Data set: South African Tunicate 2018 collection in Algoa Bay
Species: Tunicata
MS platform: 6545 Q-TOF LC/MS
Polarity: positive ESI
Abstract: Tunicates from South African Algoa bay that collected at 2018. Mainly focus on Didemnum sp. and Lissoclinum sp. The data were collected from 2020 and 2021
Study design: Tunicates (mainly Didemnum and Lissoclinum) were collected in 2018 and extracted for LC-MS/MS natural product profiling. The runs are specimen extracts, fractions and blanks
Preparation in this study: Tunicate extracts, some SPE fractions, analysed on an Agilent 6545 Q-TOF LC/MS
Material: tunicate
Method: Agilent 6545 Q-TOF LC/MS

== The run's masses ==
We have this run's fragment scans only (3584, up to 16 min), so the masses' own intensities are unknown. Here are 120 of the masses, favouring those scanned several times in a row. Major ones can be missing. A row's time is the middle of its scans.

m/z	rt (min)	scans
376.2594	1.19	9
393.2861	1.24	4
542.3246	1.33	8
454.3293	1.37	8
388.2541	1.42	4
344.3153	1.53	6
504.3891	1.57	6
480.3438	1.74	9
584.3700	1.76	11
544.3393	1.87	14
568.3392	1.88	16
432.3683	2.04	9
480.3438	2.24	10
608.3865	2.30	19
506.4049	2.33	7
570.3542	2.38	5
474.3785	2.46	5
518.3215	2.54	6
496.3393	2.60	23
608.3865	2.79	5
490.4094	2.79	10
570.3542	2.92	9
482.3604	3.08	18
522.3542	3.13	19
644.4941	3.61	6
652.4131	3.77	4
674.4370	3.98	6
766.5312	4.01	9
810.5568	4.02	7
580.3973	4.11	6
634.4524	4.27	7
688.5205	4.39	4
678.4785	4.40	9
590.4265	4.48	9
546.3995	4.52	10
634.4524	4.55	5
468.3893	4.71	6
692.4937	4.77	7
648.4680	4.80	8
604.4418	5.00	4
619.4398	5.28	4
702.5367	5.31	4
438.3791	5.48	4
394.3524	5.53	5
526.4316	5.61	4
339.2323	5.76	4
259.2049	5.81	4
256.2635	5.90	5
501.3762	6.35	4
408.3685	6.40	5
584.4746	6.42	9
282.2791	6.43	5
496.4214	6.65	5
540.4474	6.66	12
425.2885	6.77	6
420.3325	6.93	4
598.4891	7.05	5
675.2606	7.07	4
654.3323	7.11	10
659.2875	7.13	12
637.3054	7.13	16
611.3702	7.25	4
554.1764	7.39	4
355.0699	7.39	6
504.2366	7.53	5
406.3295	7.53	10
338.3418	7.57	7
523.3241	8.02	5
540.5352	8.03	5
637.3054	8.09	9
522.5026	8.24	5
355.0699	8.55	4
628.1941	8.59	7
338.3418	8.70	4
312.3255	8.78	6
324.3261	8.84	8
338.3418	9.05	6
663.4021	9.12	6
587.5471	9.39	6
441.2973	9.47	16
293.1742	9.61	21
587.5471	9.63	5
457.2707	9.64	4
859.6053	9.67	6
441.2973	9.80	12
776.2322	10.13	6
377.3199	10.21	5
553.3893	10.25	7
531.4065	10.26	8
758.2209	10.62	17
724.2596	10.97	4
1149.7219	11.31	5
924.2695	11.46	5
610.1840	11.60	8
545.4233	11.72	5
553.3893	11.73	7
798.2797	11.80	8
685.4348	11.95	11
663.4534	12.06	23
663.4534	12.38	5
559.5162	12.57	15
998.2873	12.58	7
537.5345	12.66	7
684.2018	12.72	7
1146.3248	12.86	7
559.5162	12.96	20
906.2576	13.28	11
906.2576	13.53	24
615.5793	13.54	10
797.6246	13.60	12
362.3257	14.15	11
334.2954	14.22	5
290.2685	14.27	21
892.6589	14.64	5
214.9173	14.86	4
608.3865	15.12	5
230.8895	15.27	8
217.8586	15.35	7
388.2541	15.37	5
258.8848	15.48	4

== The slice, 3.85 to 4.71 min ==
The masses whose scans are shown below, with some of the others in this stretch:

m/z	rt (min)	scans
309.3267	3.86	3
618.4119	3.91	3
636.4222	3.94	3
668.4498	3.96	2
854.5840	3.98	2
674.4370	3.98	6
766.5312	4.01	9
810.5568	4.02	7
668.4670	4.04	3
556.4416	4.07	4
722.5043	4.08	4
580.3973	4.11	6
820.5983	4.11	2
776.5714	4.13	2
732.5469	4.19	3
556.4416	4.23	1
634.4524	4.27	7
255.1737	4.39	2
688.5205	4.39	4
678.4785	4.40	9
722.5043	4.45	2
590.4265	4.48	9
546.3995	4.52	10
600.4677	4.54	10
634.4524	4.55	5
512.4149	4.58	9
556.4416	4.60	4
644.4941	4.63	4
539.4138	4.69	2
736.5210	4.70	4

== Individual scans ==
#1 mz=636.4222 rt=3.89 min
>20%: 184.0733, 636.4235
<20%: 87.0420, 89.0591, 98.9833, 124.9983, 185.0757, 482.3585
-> Best ion formula, uncertain: C32H63NO9P+. This ion alone may not settle the call. Estimated probability 0.63.
Peak assignments:
  98.9833 = H4O4P+
  184.0733 = C5H15NO4P+
  482.3585 = C24H53NO6P+
  636.4235 = C32H63NO9P+ (precursor)

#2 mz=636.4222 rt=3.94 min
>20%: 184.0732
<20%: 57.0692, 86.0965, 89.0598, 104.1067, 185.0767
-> Likely the lipid PC 24:1;O (C32H62NO9P, [M+H]+). Estimated probability 0.85.
Peak assignments:
  57.0692 = C4H9+
  86.0965 = C5H12N+
  104.1067 = C5H14NO+
  184.0732 = C5H15NO4P+

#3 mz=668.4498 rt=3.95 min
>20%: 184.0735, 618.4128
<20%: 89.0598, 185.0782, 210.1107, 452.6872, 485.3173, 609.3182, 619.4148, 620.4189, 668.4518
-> Best ion formula, uncertain: C33H67NO10P+. Estimated probability 0.81. Class: Glycerophospholipids.
Peak assignments:
  89.0598 = C4H9O2+
  184.0735 = C5H15NO4P+
  618.4128 = C32H61NO8P+
  668.4518 = C33H67NO10P+ (precursor)

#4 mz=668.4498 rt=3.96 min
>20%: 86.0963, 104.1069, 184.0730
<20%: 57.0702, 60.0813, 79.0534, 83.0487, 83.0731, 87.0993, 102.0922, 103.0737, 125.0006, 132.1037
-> Best ion formula, uncertain: C33H67NO10P+. Estimated probability 0.71. Class: Glycerophospholipids.
Peak assignments:
  57.0702 = C4H9+
  60.0813 = C3H10N+
  79.0534 = C6H7+
  83.0487 = C5H7O+
  86.0963 = C5H12N+
  102.0922 = C5H12NO+
  104.1069 = C5H14NO+
  125.0006 = C2H6O4P+
  184.0730 = C5H15NO4P+

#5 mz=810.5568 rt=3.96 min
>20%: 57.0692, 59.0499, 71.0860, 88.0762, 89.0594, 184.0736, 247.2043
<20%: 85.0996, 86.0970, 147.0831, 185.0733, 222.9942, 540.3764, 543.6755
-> Fragments with one fitting formula: 89.0594 C4H9O2+, 88.0762 C4H10NO+, 86.0970 C5H12N+, 71.0860 C5H11+, 59.0499 C3H7O+, 57.0692 C4H9+.

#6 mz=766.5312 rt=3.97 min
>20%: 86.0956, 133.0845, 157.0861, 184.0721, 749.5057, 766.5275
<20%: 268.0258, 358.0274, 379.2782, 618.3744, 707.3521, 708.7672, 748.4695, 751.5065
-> Losses from the precursor: NH3 to 749.5057. Fragments with one fitting formula: 157.0861 C8H13O3+, 86.0956 C5H12N+.

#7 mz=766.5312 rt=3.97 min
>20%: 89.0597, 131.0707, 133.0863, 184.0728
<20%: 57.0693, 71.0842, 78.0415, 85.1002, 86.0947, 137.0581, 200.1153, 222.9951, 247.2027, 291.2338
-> Fragments with one fitting formula: 133.0863 C6H13O3+, 131.0707 C6H11O3+, 89.0597 C4H9O2+, 85.1002 C6H13+, 57.0693 C4H9+.

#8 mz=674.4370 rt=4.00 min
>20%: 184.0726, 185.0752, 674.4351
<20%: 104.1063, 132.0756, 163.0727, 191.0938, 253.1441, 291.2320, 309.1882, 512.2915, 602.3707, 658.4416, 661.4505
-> Best ion formula, uncertain: C35H65NO9P+. Estimated probability 0.88. Class: Glycerophospholipids. A better scan would help confirm this.
Peak assignments:
  104.1063 = C5H14NO+
  184.0726 = C5H15NO4P+
  191.0938 = C11H13NO2+•
  253.1441 = C14H21O4+
  291.2320 = C19H31O2+
  674.4351 = C35H65NO9P+ (precursor)

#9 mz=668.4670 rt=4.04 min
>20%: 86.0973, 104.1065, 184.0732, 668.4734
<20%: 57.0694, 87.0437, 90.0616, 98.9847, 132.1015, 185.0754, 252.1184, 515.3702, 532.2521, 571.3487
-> Best ion formula, uncertain: C37H67NO7P+. Estimated probability 0.57.
Peak assignments:
  57.0694 = C4H9+
  86.0973 = C5H12N+
  87.0437 = C4H7O2+
  98.9847 = H4O4P+
  104.1065 = C5H14NO+
  132.1015 = C6H14NO2+
  184.0732 = C5H15NO4P+

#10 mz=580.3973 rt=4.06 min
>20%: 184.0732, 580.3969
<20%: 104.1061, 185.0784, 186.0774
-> The ion is C29H59NO8P+. Estimated probability 1.00. Class: Glycerophospholipids.
Peak assignments:
  104.1061 = C5H14NO+
  184.0732 = C5H15NO4P+
  580.3969 = C29H59NO8P+ (precursor)

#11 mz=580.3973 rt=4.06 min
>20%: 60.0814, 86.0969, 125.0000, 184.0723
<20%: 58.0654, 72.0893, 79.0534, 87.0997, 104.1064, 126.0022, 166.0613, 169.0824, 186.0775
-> The ion is C29H59NO8P+. Estimated probability 1.00. Class: Glycerophospholipids.
Peak assignments:
  58.0654 = C3H8N+
  60.0814 = C3H10N+
  79.0534 = C6H7+
  86.0969 = C5H12N+
  104.1064 = C5H14NO+
  125.0000 = C2H6O4P+
  184.0723 = C5H15NO4P+

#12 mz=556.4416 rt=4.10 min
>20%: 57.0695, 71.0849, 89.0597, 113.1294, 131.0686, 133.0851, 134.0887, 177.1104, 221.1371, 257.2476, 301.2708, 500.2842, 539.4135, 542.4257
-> Ion C28H62NO9+, likely [M+NH4]+ of C28H58O9; structure open. Estimated probability 0.99. Class: Organooxygen compounds.
Peak assignments:
  57.0695 = C4H9+
  71.0849 = C5H11+
  89.0597 = C4H9O2+
  133.0851 = C6H13O3+
  221.1371 = C10H21O5+
  257.2476 = C16H33O2+
  539.4135 = C28H59O9+ (loss of NH3)
Candidates for C28H58O9 [M+NH4]+, with the chance of each:
  Octaethylene glycol monododecyl ether, CCCCCCCCCCCCOCCOCCOCCOCCOCCOCCOCCOCCO, p=0.50
  CCCCCCOCCOCCOCCOCCOCCOCCOCCOCCOCCCCCC, p=0.04
  none of these, p=0.46

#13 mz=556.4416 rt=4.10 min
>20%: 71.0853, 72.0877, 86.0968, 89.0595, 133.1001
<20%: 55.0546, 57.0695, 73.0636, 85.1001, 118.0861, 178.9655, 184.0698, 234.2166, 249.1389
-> The ion is C28H62NO9+. Estimated probability 0.95. Class: Organooxygen compounds.
Peak assignments:
  55.0546 = C4H7+
  57.0695 = C4H9+
  71.0853 = C5H11+
  85.1001 = C6H13+
  89.0595 = C4H9O2+

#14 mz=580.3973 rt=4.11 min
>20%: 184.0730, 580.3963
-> The ion is C29H59NO8P+. Estimated probability 1.00. Class: Glycerophospholipids.
Peak assignments:
  184.0730 = C5H15NO4P+
  580.3963 = C29H59NO8P+ (precursor)

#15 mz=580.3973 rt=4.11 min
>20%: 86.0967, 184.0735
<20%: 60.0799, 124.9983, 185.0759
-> The ion is C29H59NO8P+. Estimated probability 1.00. Class: Glycerophospholipids.
Peak assignments:
  60.0799 = C3H10N+
  86.0967 = C5H12N+
  184.0735 = C5H15NO4P+

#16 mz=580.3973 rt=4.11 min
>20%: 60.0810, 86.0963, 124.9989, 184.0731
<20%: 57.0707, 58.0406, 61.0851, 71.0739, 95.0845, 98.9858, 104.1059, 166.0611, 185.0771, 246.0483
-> The ion is C29H59NO8P+. Estimated probability 1.00. Class: Glycerophospholipids.
Peak assignments:
  57.0707 = C4H9+
  60.0810 = C3H10N+
  86.0963 = C5H12N+
  95.0845 = C7H11+
  124.9989 = C2H6O4P+
  184.0731 = C5H15NO4P+

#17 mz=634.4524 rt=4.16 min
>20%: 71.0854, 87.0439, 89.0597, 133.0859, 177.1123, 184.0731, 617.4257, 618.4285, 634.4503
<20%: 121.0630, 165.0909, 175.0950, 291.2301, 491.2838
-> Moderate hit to Nonoxynol-9, CCCCCCCCCc1ccc(OCCOCCOCCOCCOCCOCCOCCOCCOCCO)cc1; C33H60O10 as [M+NH4]+. The formula is firmer than the structure. (Benzenoids / Phenol ethers).
Peak assignments:
  71.0854 = C5H11+
  87.0439 = C4H7O2+
  89.0597 = C4H9O2+
  133.0859 = C6H13O3+
  165.0909 = C10H13O2+
  177.1123 = C8H17O4+
  291.2301 = C19H31O2+
  491.2838 = C24H43O10+
  617.4257 = C33H61O10+ (loss of NH3)
  634.4503 = C33H64NO10+ (precursor)

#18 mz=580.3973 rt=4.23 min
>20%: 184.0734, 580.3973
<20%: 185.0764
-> The ion is C29H59NO8P+. Estimated probability 1.00. Class: Glycerophospholipids.
Peak assignments:
  184.0734 = C5H15NO4P+
  580.3973 = C29H59NO8P+ (precursor)

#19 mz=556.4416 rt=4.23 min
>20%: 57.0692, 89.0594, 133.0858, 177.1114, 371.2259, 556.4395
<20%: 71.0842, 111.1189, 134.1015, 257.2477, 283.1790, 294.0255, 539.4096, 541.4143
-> Ion C28H62NO9+, likely [M+NH4]+ of C28H58O9; structure open. Estimated probability 1.00. Class: Organooxygen compounds.
Peak assignments:
  57.0692 = C4H9+
  89.0594 = C4H9O2+
  133.0858 = C6H13O3+
  177.1114 = C8H17O4+
  257.2477 = C16H33O2+
  283.1790 = C15H25NO4+•
  371.2259 = C16H35O9+
  556.4395 = C28H62NO9+ (precursor)
Candidates for C28H58O9 [M+NH4]+, with the chance of each:
  Octaethylene glycol monododecyl ether, CCCCCCCCCCCCOCCOCCOCCOCCOCCOCCOCCOCCO, p=0.50
  CCCCCCOCCOCCOCCOCCOCCOCCOCCOCCOCCCCCC, p=0.04
  none of these, p=0.46

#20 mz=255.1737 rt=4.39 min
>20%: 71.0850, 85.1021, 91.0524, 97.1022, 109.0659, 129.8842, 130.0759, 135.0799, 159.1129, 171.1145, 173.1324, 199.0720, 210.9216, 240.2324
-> Fragments with one fitting formula: 173.1324 C13H17+, 71.0850 C5H11+.

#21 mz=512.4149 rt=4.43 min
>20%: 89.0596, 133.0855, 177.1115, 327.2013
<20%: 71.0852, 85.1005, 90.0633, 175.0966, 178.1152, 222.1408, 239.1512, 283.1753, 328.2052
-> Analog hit: Polidocanol | CCCCCCCCCCCCOCCOCCOCCOCCOCCOCCOCCOCCOCCO | [M+NH4]+ | delta -88.0524 | -C4H8O2. Ion C26H58NO8+, neutral C26H54O8. Treat the relationship as a lead only.
Peak assignments:
  71.0852 = C5H11+
  85.1005 = C6H13+
  89.0596 = C4H9O2+
  133.0855 = C6H13O3+
  175.0966 = C8H15O4+
  177.1115 = C8H17O4+
  283.1753 = C12H27O7+
  327.2013 = C14H31O8+

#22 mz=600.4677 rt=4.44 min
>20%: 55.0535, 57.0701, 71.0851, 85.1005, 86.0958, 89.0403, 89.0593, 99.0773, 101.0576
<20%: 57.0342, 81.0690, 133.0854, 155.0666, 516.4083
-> The ion is C30H66NO10+. Estimated probability 1.00. Class: Organooxygen compounds.
Peak assignments:
  55.0535 = C4H7+
  57.0342 = C3H5O+
  57.0701 = C4H9+
  71.0851 = C5H11+
  81.0690 = C6H9+
  85.1005 = C6H13+
  89.0593 = C4H9O2+
  133.0854 = C6H13O3+

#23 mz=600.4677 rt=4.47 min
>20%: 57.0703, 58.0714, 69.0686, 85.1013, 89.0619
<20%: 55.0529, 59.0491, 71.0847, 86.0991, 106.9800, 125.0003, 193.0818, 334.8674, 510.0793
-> Polidocanol, CCCCCCCCCCCCOCCOCCOCCOCCOCCOCCOCCOCCOCCO or a close isomer (C30H62O10, [M+NH4]+). Estimated probability 1.00. Class: Organooxygen compounds.
Peak assignments:
  57.0703 = C4H9+
  59.0491 = C3H7O+
  71.0847 = C5H11+
  85.1013 = C6H13+
Candidates for C30H62O10 [M+NH4]+, with the chance of each:
  Polidocanol, CCCCCCCCCCCCOCCOCCOCCOCCOCCOCCOCCOCCOCCO, p=0.44
  CCCCCCCCOCCOCCOCCOCCOCCOCCOCCOCCOCCOCCCC, p=0.10
  CCCCCCOCCOCCOCCOCCOCCOCCOCCOCCOCCOCCCCCC, p=0.04
  CCCCCCCCCCCCC(O)COCCOCCOCCOCCOCCOCCOCCOCCO, p=0.04
  none of these, p=0.38

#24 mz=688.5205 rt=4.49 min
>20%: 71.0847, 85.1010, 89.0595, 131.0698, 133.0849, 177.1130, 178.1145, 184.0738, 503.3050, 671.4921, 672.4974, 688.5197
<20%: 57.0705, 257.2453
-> Best formula C34H70O12 as [M+NH4]+; not identified further.
Peak assignments:
  57.0705 = C4H9+
  71.0847 = C5H11+
  85.1010 = C6H13+
  89.0595 = C4H9O2+
  131.0698 = C6H11O3+
  133.0849 = C6H13O3+
  177.1130 = C8H17O4+
  503.3050 = C22H47O12+
  671.4921 = C34H71O12+ (loss of NH3)
  688.5197 = C34H74NO12+ (precursor)

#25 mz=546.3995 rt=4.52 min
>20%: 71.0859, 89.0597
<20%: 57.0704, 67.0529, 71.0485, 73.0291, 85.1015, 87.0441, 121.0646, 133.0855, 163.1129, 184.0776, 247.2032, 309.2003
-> Ion C29H56NO8+, likely [M+NH4]+ of C29H52O8; structure open. Estimated probability 0.93. Class: Phenol ethers.
Peak assignments:
  57.0704 = C4H9+
  71.0485 = C4H7O+
  71.0859 = C5H11+
  73.0291 = C3H5O2+
  85.1015 = C6H13+
  87.0441 = C4H7O2+
  121.0646 = C8H9O+
Candidates for C29H52O8 [M+NH4]+, with the chance of each:
  CCCCCCCCCc1ccc(OCCOCCOCCOCCOCCOCCOCCO)cc1, p=0.49
  CCCCCCC(C)(C)c1ccc(OCCOCCOCCOCCOCCOCCOCCO)cc1, p=0.06
  CCC(C)CCC(CC)c1ccc(OCCOCCOCCOCCOCCOCCOCCO)cc1, p=0.05
  CC(C)CCCCCCc1ccc(OCCOCCOCCOCCOCCOCCOCCO)cc1, p=0.03
  none of these, p=0.37

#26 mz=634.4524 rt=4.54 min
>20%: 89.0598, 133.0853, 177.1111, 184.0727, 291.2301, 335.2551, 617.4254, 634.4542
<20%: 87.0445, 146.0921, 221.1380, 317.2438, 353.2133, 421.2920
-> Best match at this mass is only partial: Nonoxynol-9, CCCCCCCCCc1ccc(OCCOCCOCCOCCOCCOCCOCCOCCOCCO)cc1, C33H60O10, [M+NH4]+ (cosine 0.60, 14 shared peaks). Losses from the precursor: NH3 to 617.4254. Fragments with one fitting formula: 146.0921 C5H12N3O2+, 89.0598 C4H9O2+, 87.0445 C4H7O2+.

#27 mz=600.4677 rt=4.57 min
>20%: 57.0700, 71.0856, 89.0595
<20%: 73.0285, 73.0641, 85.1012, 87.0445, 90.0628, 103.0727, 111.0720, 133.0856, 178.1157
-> Tentative: Polidocanol (C30H62O10, [M+NH4]+), CCCCCCCCCCCCOCCOCCOCCOCCOCCOCCOCCOCCOCCO, or a close isomer. Branching and double-bond position are not determined by this spectrum. Compound class: Organic oxygen compounds > Organooxygen compounds.
Peak assignments:
  57.0700 = C4H9+
  71.0856 = C5H11+
  73.0641 = C4H9O+
  85.1012 = C6H13+
  87.0445 = C4H7O2+
  89.0595 = C4H9O2+
  133.0856 = C6H13O3+

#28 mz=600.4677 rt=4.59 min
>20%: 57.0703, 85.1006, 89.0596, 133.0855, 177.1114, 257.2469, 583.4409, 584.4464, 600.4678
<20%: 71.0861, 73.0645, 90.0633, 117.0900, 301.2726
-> Level 2: Polidocanol | C30H62O10 | [M+NH4]+ | CCCCCCCCCCCCOCCOCCOCCOCCOCCOCCOCCOCCOCCO The spectrum does not place double bonds or branches. (Organic oxygen compounds > Organooxygen compounds).
Peak assignments:
  57.0703 = C4H9+
  71.0861 = C5H11+
  73.0645 = C4H9O+
  85.1006 = C6H13+
  89.0596 = C4H9O2+
  117.0900 = C6H13O2+
  133.0855 = C6H13O3+
  177.1114 = C8H17O4+
  257.2469 = C16H33O2+
  301.2726 = C18H37O3+
  583.4409 = C30H63O10+ (loss of NH3)
  600.4678 = C30H66NO10+ (precursor)

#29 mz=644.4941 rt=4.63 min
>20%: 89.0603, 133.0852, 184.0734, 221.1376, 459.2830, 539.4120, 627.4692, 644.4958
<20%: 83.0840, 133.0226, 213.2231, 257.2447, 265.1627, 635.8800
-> Losses from the precursor: NH3 to 627.4692. Fragments with one fitting formula: 89.0603 C4H9O2+.

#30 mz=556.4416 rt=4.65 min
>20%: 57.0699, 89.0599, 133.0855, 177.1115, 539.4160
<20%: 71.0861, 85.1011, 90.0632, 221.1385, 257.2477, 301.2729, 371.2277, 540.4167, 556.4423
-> [M+NH4]+ of C28H58O9; a weak lead is Octaethylene glycol monododecyl ether, CCCCCCCCCCCCOCCOCCOCCOCCOCCOCCOCCOCCO or something close to it. Estimated probability 0.56. Class: Organooxygen compounds.
Peak assignments:
  57.0699 = C4H9+
  71.0861 = C5H11+
  85.1011 = C6H13+
  89.0599 = C4H9O2+
  133.0855 = C6H13O3+
  177.1115 = C8H17O4+
  221.1385 = C10H21O5+
  257.2477 = C16H33O2+
  301.2729 = C18H37O3+
  371.2277 = C16H35O9+
  539.4160 = C28H59O9+ (loss of NH3)
  556.4423 = C28H62NO9+ (precursor)

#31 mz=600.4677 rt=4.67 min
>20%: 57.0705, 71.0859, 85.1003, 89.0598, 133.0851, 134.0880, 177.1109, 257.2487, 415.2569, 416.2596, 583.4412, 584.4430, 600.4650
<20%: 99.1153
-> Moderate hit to Polidocanol, CCCCCCCCCCCCOCCOCCOCCOCCOCCOCCOCCOCCOCCO; C30H62O10 as [M+NH4]+. The formula is firmer than the structure. Chain isomers are possible. Belongs to Organic oxygen compounds > Organooxygen compounds.
Peak assignments:
  57.0705 = C4H9+
  71.0859 = C5H11+
  85.1003 = C6H13+
  89.0598 = C4H9O2+
  133.0851 = C6H13O3+
  257.2487 = C16H33O2+
  583.4412 = C30H63O10+ (loss of NH3)
  600.4650 = C30H66NO10+ (precursor)

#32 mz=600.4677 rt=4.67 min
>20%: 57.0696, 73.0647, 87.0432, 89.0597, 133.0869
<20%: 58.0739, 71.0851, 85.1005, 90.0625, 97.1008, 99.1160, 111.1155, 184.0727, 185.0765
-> C30H62O10, [M+NH4]+: Polidocanol or an isomer (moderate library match). CCCCCCCCCCCCOCCOCCOCCOCCOCCOCCOCCOCCOCCO The spectrum does not place double bonds or branches. Class: Organic oxygen compounds > Organooxygen compounds.
Peak assignments:
  57.0696 = C4H9+
  71.0851 = C5H11+
  73.0647 = C4H9O+
  85.1005 = C6H13+
  87.0432 = C4H7O2+
  89.0597 = C4H9O2+
  97.1008 = C7H13+
  99.1160 = C7H15+

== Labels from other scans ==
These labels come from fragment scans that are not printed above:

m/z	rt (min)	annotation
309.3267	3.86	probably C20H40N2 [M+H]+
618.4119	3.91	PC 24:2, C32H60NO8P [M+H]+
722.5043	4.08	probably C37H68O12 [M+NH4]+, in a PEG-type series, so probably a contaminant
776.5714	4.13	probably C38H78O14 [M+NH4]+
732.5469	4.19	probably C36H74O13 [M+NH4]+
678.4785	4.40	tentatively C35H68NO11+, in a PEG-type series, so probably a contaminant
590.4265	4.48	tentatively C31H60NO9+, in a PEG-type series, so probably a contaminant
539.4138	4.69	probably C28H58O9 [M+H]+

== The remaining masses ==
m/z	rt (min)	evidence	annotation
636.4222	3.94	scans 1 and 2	likely PC 24:1;O, C32H62NO9P [M+H]+
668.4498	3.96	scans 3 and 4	tentatively C33H67NO10P+
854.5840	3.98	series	probably a PEG-type polymer or detergent, one of a series with steps of C2H4O
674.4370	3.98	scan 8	tentatively C35H65NO9P+
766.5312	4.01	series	probably a PEG-type polymer or detergent, one of a series with steps of C2H4O
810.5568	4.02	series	probably a PEG-type polymer or detergent, one of a series with steps of C2H4O
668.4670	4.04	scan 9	tentatively C37H67NO7P+
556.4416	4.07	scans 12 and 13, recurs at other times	probably C28H58O9 [M+NH4]+ (perhaps background, or a peak's tail)
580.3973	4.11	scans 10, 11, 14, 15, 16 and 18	C29H59NO8P+
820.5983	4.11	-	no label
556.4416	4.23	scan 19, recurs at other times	probably C28H58O9 [M+NH4]+ (perhaps background, or a peak's tail)
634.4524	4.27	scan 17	tentatively Nonoxynol-9 or an isomer, C33H60O10 [M+NH4]+, usually a lab contaminant
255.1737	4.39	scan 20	no label
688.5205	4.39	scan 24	probably C34H70O12 [M+NH4]+
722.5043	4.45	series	probably a PEG-type polymer or detergent, one of a series with steps of C2H4O
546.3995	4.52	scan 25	probably C29H52O8 [M+NH4]+, in a PEG-type series, so probably a contaminant
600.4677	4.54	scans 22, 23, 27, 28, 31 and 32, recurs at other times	Polidocanol or an isomer, C30H62O10 [M+NH4]+, usually a lab contaminant (perhaps background, or a peak's tail)
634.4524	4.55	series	probably a PEG-type polymer or detergent, one of a series with steps of C2H4O
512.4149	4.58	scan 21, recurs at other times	probably C26H54O8 [M+NH4]+ (perhaps background, or a peak's tail)
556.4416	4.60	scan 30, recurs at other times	tentatively Octaethylene glycol monododecyl ether or an isomer, C28H58O9 [M+NH4]+, usually a lab contaminant (perhaps background, or a peak's tail)
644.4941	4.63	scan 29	no label
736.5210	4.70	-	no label